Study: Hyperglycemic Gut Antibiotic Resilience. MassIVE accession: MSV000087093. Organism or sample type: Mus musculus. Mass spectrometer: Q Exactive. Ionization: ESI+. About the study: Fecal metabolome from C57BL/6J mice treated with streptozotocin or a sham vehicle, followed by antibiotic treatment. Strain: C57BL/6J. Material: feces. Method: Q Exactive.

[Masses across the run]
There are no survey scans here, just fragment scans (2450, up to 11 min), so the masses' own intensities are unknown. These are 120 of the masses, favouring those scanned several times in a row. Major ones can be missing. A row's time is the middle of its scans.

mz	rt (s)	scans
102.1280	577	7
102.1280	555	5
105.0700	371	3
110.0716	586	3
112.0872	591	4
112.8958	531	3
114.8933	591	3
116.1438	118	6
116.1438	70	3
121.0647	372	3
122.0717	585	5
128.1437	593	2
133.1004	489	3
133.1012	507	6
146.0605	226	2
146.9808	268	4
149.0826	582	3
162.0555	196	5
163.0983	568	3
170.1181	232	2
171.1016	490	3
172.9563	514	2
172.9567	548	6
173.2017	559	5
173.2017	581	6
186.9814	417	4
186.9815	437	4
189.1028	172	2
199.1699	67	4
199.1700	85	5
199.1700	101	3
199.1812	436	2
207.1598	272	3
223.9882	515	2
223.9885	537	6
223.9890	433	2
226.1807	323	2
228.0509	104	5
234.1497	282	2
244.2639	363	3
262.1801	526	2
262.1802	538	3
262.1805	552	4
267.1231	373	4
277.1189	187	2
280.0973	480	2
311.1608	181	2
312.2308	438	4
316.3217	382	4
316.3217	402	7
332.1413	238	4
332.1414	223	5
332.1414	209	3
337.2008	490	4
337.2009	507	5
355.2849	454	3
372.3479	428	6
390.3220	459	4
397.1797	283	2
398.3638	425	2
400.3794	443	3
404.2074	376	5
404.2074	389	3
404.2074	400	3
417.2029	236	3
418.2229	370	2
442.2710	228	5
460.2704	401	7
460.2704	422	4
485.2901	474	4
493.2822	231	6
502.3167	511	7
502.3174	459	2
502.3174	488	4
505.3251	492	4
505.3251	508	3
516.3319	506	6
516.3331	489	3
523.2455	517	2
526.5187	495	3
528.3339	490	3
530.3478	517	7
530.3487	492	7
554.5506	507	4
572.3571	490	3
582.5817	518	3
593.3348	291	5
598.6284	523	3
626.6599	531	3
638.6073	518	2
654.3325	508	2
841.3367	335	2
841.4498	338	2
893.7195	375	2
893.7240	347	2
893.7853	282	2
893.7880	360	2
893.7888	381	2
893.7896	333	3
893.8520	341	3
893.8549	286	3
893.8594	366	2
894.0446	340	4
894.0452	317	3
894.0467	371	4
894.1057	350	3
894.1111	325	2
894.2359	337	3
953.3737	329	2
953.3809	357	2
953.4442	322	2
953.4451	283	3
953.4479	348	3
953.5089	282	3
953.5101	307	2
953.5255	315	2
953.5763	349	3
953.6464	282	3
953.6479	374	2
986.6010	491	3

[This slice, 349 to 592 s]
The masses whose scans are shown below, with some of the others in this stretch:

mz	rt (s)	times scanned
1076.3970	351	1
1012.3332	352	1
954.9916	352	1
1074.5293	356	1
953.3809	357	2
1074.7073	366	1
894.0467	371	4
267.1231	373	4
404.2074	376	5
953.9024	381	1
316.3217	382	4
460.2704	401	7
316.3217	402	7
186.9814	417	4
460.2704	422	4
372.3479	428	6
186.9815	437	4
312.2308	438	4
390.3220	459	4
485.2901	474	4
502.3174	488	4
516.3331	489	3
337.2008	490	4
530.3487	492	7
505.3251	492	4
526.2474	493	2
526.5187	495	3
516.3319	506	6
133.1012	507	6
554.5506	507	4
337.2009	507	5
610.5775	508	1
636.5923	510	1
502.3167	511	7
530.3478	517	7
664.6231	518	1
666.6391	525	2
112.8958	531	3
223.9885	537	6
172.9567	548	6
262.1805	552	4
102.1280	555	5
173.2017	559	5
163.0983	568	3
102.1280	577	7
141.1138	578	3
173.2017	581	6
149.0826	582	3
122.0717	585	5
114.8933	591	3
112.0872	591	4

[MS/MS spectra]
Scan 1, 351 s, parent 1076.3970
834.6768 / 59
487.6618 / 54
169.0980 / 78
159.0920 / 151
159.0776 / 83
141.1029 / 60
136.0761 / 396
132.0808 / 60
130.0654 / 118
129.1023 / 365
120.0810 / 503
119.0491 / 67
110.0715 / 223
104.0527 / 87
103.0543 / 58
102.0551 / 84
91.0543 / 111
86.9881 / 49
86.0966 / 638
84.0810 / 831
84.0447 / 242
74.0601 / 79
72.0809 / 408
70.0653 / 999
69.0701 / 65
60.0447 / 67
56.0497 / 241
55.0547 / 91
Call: By mass alone: 159.0920 C10H11N2+, 141.1029 C7H13N2O+, 136.0761 C8H10NO+, 132.0808 C9H10N+, 130.0654 C9H8N+, 129.1023 C6H13N2O+, 120.0810 C8H10N+, 110.0715 C5H8N3+, 103.0543 C8H7+, 102.0551 C4H8NO2+, 91.0543 C7H7+, 86.0966 C5H12N+, 84.0810 C5H10N+, 84.0447 C4H6NO+, 74.0601 C3H8NO+, 72.0809 C4H10N+, 70.0653 C4H8N+, 69.0701 C5H9+, 60.0447 C2H6NO+, 56.0497 C3H6N+, 55.0547 C4H7+.

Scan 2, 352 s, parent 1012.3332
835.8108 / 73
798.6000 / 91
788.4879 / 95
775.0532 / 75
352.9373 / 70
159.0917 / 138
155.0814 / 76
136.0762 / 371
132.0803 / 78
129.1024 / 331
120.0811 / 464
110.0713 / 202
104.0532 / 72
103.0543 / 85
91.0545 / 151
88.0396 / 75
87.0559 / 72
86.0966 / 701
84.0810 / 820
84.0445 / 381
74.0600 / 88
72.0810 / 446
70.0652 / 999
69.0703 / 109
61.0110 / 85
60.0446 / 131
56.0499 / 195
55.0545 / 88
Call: By mass alone: 159.0917 C10H11N2+, 155.0814 C7H11N2O2+, 136.0762 C8H10NO+, 129.1024 C6H13N2O+, 120.0811 C8H10N+, 110.0713 C5H8N3+, 103.0543 C8H7+, 91.0545 C7H7+, 88.0396 C3H6NO2+, 87.0559 C3H7N2O+, 86.0966 C5H12N+, 84.0810 C5H10N+, 84.0445 C4H6NO+, 74.0600 C3H8NO+, 72.0810 C4H10N+, 70.0652 C4H8N+, 69.0703 C5H9+, 60.0446 C2H6NO+, 56.0499 C3H6N+, 55.0545 C4H7+.

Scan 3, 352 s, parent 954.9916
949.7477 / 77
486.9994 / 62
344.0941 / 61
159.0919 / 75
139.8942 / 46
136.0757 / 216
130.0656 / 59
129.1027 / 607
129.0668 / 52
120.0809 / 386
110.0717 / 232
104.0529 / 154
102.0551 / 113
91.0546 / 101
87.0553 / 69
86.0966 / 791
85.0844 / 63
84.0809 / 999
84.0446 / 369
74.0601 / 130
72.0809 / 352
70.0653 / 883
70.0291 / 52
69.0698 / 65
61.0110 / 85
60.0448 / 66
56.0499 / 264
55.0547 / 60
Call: By mass alone: 159.0919 C10H11N2+, 136.0757 C8H10NO+, 130.0656 C9H8N+, 129.1027 C6H13N2O+, 120.0809 C8H10N+, 110.0717 C5H8N3+, 102.0551 C4H8NO2+, 91.0546 C7H7+, 87.0553 C3H7N2O+, 86.0966 C5H12N+, 84.0809 C5H10N+, 84.0446 C4H6NO+, 74.0601 C3H8NO+, 72.0809 C4H10N+, 70.0653 C4H8N+, 70.0291 C3H4NO+, 69.0698 C5H9+, 60.0448 C2H6NO+, 56.0499 C3H6N+, 55.0547 C4H7+.

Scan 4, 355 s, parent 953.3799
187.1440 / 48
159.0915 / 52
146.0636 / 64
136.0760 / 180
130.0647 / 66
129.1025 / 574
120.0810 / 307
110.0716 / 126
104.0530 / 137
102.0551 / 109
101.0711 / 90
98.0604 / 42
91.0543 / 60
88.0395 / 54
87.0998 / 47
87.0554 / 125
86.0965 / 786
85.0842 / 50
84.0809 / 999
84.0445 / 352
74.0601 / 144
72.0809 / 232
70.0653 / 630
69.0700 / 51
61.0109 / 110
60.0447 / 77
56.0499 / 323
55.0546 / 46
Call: By mass alone: 159.0915 C10H11N2+, 136.0760 C8H10NO+, 129.1025 C6H13N2O+, 120.0810 C8H10N+, 110.0716 C5H8N3+, 102.0551 C4H8NO2+, 101.0711 C4H9N2O+, 91.0543 C7H7+, 88.0395 C3H6NO2+, 87.0554 C3H7N2O+, 86.0965 C5H12N+, 84.0809 C5H10N+, 84.0445 C4H6NO+, 74.0601 C3H8NO+, 72.0809 C4H10N+, 70.0653 C4H8N+, 69.0700 C5H9+, 60.0447 C2H6NO+, 56.0499 C3H6N+.

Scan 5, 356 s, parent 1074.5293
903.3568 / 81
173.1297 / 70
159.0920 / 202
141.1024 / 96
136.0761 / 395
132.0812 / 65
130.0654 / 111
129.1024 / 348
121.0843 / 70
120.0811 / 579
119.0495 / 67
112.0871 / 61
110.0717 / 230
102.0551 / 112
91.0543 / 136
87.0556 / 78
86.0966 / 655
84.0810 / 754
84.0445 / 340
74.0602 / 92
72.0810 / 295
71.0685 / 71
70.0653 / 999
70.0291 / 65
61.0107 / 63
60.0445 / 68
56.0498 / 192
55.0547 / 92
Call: By mass alone: 159.0920 C10H11N2+, 141.1024 C7H13N2O+, 136.0761 C8H10NO+, 132.0812 C9H10N+, 130.0654 C9H8N+, 129.1024 C6H13N2O+, 120.0811 C8H10N+, 112.0871 C5H10N3+, 110.0717 C5H8N3+, 102.0551 C4H8NO2+, 91.0543 C7H7+, 87.0556 C3H7N2O+, 86.0966 C5H12N+, 84.0810 C5H10N+, 84.0445 C4H6NO+, 74.0602 C3H8NO+, 72.0810 C4H10N+, 70.0653 C4H8N+, 70.0291 C3H4NO+, 60.0445 C2H6NO+, 56.0498 C3H6N+, 55.0547 C4H7+.

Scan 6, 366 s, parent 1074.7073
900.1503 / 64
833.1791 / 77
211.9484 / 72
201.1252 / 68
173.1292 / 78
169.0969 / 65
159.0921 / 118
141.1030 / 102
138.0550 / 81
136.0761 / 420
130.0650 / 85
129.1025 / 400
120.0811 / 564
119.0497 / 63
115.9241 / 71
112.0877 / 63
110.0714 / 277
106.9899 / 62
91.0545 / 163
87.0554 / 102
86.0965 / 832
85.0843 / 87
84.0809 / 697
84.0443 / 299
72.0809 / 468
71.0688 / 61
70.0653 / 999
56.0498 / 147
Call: By mass alone: 173.1292 C8H17N2O2+, 169.0969 C8H13N2O2+, 159.0921 C10H11N2+, 138.0550 C7H8NO2+, 136.0761 C8H10NO+, 130.0650 C9H8N+, 129.1025 C6H13N2O+, 120.0811 C8H10N+, 110.0714 C5H8N3+, 91.0545 C7H7+, 87.0554 C3H7N2O+, 86.0965 C5H12N+, 84.0809 C5H10N+, 84.0443 C4H6NO+, 72.0809 C4H10N+, 70.0653 C4H8N+, 56.0498 C3H6N+.

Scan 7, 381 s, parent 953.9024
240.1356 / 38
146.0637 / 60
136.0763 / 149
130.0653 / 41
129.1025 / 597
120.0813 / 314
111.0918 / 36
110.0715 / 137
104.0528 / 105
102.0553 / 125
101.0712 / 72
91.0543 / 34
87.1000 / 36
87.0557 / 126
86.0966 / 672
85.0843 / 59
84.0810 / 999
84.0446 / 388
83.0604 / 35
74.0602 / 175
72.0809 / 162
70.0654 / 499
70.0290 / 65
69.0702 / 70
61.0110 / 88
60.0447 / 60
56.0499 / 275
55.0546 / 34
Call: By mass alone: 136.0763 C8H10NO+, 129.1025 C6H13N2O+, 120.0813 C8H10N+, 110.0715 C5H8N3+, 102.0553 C4H8NO2+, 101.0712 C4H9N2O+, 87.0557 C3H7N2O+, 86.0966 C5H12N+, 84.0810 C5H10N+, 84.0446 C4H6NO+, 74.0602 C3H8NO+, 72.0809 C4H10N+, 70.0654 C4H8N+, 70.0290 C3H4NO+, 69.0702 C5H9+, 60.0447 C2H6NO+, 56.0499 C3H6N+.

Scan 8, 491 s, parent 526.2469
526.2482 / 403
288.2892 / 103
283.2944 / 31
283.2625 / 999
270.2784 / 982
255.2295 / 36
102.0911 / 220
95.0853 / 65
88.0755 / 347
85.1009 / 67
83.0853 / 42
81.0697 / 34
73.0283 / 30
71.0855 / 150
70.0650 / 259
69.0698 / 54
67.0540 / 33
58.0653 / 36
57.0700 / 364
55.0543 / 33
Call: By mass alone: 102.0911 C5H12NO+, 95.0853 C7H11+, 88.0755 C4H10NO+, 85.1009 C6H13+, 71.0855 C5H11+, 70.0650 C4H8N+, 69.0698 C5H9+, 57.0700 C4H9+.

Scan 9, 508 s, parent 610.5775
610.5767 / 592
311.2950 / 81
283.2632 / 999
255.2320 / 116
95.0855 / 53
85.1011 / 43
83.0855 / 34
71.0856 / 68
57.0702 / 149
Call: The ion is C38H76NO4+.
Annotated peaks: 57.0702 = C4H9+ | 71.0856 = C5H11+ | 85.1011 = C6H13+ | 95.0855 = C7H11+ | 255.2320 = C16H31O2+ | 283.2632 = C18H35O2+ | 311.2950 = C20H39O2+ | 610.5767 = C38H76NO4+ precursor

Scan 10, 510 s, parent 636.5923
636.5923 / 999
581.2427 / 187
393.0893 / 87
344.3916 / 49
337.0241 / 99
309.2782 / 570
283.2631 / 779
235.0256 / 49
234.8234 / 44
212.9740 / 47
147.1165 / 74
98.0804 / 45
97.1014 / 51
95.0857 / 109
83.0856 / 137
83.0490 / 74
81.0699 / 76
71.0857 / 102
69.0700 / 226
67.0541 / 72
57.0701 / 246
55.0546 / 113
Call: Likely formula C40H78NO4 ([M]+, ion C40H78NO4+). Likely class: Fatty Acyls.
Annotated peaks: 55.0546 = C4H7+ | 57.0701 = C4H9+ | 67.0541 = C5H7+ | 69.0700 = C5H9+ | 71.0857 = C5H11+ | 81.0699 = C6H9+ | 83.0490 = C5H7O+ | 83.0856 = C6H11+ | 95.0857 = C7H11+ | 97.1014 = C7H13+ | 147.1165 = C11H15+ | 283.2631 = C18H35O2+ | 636.5923 = C40H78NO4+ precursor
Structure candidates for C40H78NO4 [M]+, most likely first: CCCCCCCCC=CCCCCCCCC(=O)OCC[N+](C)(C)CCOC(=O)CCCCCCCCCCCCCCC (in silico): 17% | bis(2-hexadecanoyloxyethyl)-methyl-prop-2-enylazanium, C=CC[N+](C)(CCOC(=O)CCCCCCCCCCCCCCC)CCOC(=O)CCCCCCCCCCCCCCC: 7% | not listed: 76%

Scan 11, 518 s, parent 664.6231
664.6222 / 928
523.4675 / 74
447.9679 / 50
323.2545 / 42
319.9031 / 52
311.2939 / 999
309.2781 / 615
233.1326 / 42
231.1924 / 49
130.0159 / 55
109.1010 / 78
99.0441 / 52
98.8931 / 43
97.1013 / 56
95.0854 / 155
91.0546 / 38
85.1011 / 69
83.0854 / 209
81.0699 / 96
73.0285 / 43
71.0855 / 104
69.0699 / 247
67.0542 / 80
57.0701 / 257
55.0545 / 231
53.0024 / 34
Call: Likely formula C42H82NO4 ([M]+, ion C42H82NO4+).

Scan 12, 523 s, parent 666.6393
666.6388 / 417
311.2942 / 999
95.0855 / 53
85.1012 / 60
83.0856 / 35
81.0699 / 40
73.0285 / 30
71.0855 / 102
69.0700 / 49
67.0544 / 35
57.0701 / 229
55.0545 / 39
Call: Tentatively dimethylbis[2-(octadecanoyloxy)ethyl]azanium, CCCCCCCCCCCCCCCCCC(=O)OCC[N+](C)(C)CCOC(=O)CCCCCCCCCCCCCCCCC or a related isomer (C42H84NO4, [M]+). Likely class: Fatty Acyls.
Annotated peaks: 57.0701 = C4H9+ | 69.0700 = C5H9+ | 71.0855 = C5H11+ | 85.1012 = C6H13+ | 95.0855 = C7H11+ | 311.2942 = C20H39O2+ | 666.6388 = C42H84NO4+ precursor

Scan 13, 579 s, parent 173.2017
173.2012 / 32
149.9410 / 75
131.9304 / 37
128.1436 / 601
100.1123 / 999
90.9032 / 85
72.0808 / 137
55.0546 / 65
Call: Likely formula C10H24N2 ([M+H]+, ion C10H25N2+). Likely class: Organonitrogen compounds.
Annotated peaks: 55.0546 = C4H7+ | 72.0808 = C4H10N+ | 100.1123 = C6H14N+ loss of C4H11N | 128.1436 = C8H18N+ loss of C2H7N | 173.2012 = C10H25N2+ precursor

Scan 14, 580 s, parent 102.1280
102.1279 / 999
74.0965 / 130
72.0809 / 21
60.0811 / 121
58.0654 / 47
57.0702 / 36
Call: The ion is C6H16N+. Likely class: Organonitrogen compounds.
Annotated peaks: 57.0702 = C4H9+ loss of C2H7N | 58.0654 = C3H8N+ loss of C3H8 | 60.0811 = C3H10N+ loss of C3H6 | 72.0809 = C4H10N+ loss of C2H6 | 74.0965 = C4H12N+ loss of C2H4 | 102.1279 = C6H16N+ precursor

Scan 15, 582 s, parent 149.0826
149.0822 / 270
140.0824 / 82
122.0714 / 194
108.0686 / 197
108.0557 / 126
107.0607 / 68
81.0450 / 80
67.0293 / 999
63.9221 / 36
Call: The ion is C7H9N4+.
Annotated peaks: 67.0293 = C3H3N2+ loss of C4H6N2 | 81.0450 = C4H5N2+ loss of C3H4N2 | 107.0607 = C6H7N2+ loss of CH2N2 | 108.0557 = C5H6N3+ loss of C2H3N | 108.0686 = C6H8N2+• | 122.0714 = C6H8N3+ loss of HCN | 149.0822 = C7H9N4+ precursor

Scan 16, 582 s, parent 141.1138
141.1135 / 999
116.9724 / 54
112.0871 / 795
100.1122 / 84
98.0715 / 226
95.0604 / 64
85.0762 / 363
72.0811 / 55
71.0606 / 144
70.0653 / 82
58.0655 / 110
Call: C6H12N4, seen as [M+H]+. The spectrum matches Methenamine, C1N2CN3CN1CN(C2)C3 (MSI level 2). Compound class: Triazinanes.
Annotated peaks: 58.0655 = C3H8N+ loss of C3H5N3 | 71.0606 = C3H7N2+ loss of C3H6N2 | 85.0762 = C4H9N2+ loss of C2H4N2 | 98.0715 = C4H8N3+ loss of C2H5N | 112.0871 = C5H10N3+ loss of CH3N | 141.1135 = C6H13N4+ precursor

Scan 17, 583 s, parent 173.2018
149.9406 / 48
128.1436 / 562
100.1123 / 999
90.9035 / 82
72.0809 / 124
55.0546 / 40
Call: Likely formula C10H24N2 ([M+H]+, ion C10H25N2+). Likely class: Organonitrogen compounds.
Annotated peaks: 72.0809 = C4H10N+ | 100.1123 = C6H14N+ loss of C4H11N | 128.1436 = C8H18N+ loss of C2H7N

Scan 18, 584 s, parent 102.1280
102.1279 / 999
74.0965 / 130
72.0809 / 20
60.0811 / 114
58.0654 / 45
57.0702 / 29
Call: The ion is C6H16N+. Likely class: Organonitrogen compounds.
Annotated peaks: 57.0702 = C4H9+ loss of C2H7N | 58.0654 = C3H8N+ loss of C3H8 | 60.0811 = C3H10N+ loss of C3H6 | 72.0809 = C4H10N+ loss of C2H6 | 74.0965 = C4H12N+ loss of C2H4 | 102.1279 = C6H16N+ precursor

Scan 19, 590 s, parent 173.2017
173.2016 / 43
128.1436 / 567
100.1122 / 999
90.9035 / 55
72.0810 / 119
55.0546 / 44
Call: Likely formula C10H24N2 ([M+H]+, ion C10H25N2+).
Annotated peaks: 55.0546 = C4H7+ | 72.0810 = C4H10N+ | 100.1122 = C6H14N+ loss of C4H11N | 128.1436 = C8H18N+ loss of C2H7N | 173.2016 = C10H25N2+ precursor

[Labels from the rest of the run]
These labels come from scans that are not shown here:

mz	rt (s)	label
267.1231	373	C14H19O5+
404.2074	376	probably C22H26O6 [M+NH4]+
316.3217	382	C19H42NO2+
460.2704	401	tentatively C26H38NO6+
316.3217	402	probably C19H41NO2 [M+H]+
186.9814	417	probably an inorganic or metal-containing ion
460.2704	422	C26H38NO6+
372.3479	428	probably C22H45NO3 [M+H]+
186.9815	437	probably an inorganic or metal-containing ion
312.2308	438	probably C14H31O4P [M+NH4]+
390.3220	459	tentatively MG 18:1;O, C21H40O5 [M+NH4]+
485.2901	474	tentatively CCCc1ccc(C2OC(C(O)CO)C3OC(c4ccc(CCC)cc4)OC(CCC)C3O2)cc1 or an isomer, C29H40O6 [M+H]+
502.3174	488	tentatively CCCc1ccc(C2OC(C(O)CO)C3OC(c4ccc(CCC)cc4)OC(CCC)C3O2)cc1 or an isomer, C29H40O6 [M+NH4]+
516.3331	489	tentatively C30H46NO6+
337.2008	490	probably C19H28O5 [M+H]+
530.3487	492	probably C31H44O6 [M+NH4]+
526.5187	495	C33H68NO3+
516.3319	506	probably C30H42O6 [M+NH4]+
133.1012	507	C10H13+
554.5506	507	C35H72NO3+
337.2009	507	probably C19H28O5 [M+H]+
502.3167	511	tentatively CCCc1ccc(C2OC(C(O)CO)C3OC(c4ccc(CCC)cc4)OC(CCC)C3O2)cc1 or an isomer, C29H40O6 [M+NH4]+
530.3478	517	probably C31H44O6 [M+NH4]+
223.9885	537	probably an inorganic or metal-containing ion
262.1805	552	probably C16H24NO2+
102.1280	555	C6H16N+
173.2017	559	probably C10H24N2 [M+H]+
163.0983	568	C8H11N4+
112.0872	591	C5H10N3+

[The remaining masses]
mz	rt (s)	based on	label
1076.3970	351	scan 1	unknown
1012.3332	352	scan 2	unknown
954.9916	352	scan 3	unknown
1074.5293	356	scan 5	unknown
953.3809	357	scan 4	unknown
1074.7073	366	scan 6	unknown
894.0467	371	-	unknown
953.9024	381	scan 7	unknown
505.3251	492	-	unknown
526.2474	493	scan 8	unknown
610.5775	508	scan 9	C38H76NO4+
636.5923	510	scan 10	probably C40H78NO4 [M]+
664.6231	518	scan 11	probably C42H82NO4 [M]+
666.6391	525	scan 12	tentatively dimethylbis[2-(octadecanoyloxy)ethyl]azanium or an isomer, C42H84NO4 [M]+, usually a lab contaminant
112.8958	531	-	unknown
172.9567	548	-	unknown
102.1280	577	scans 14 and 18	C6H16N+
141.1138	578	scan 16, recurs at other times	putatively Methenamine, C6H12N4 [M+H]+, usually a lab contaminant (perhaps background, or a peak's tail)
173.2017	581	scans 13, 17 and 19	probably C10H24N2 [M+H]+
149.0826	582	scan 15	C7H9N4+
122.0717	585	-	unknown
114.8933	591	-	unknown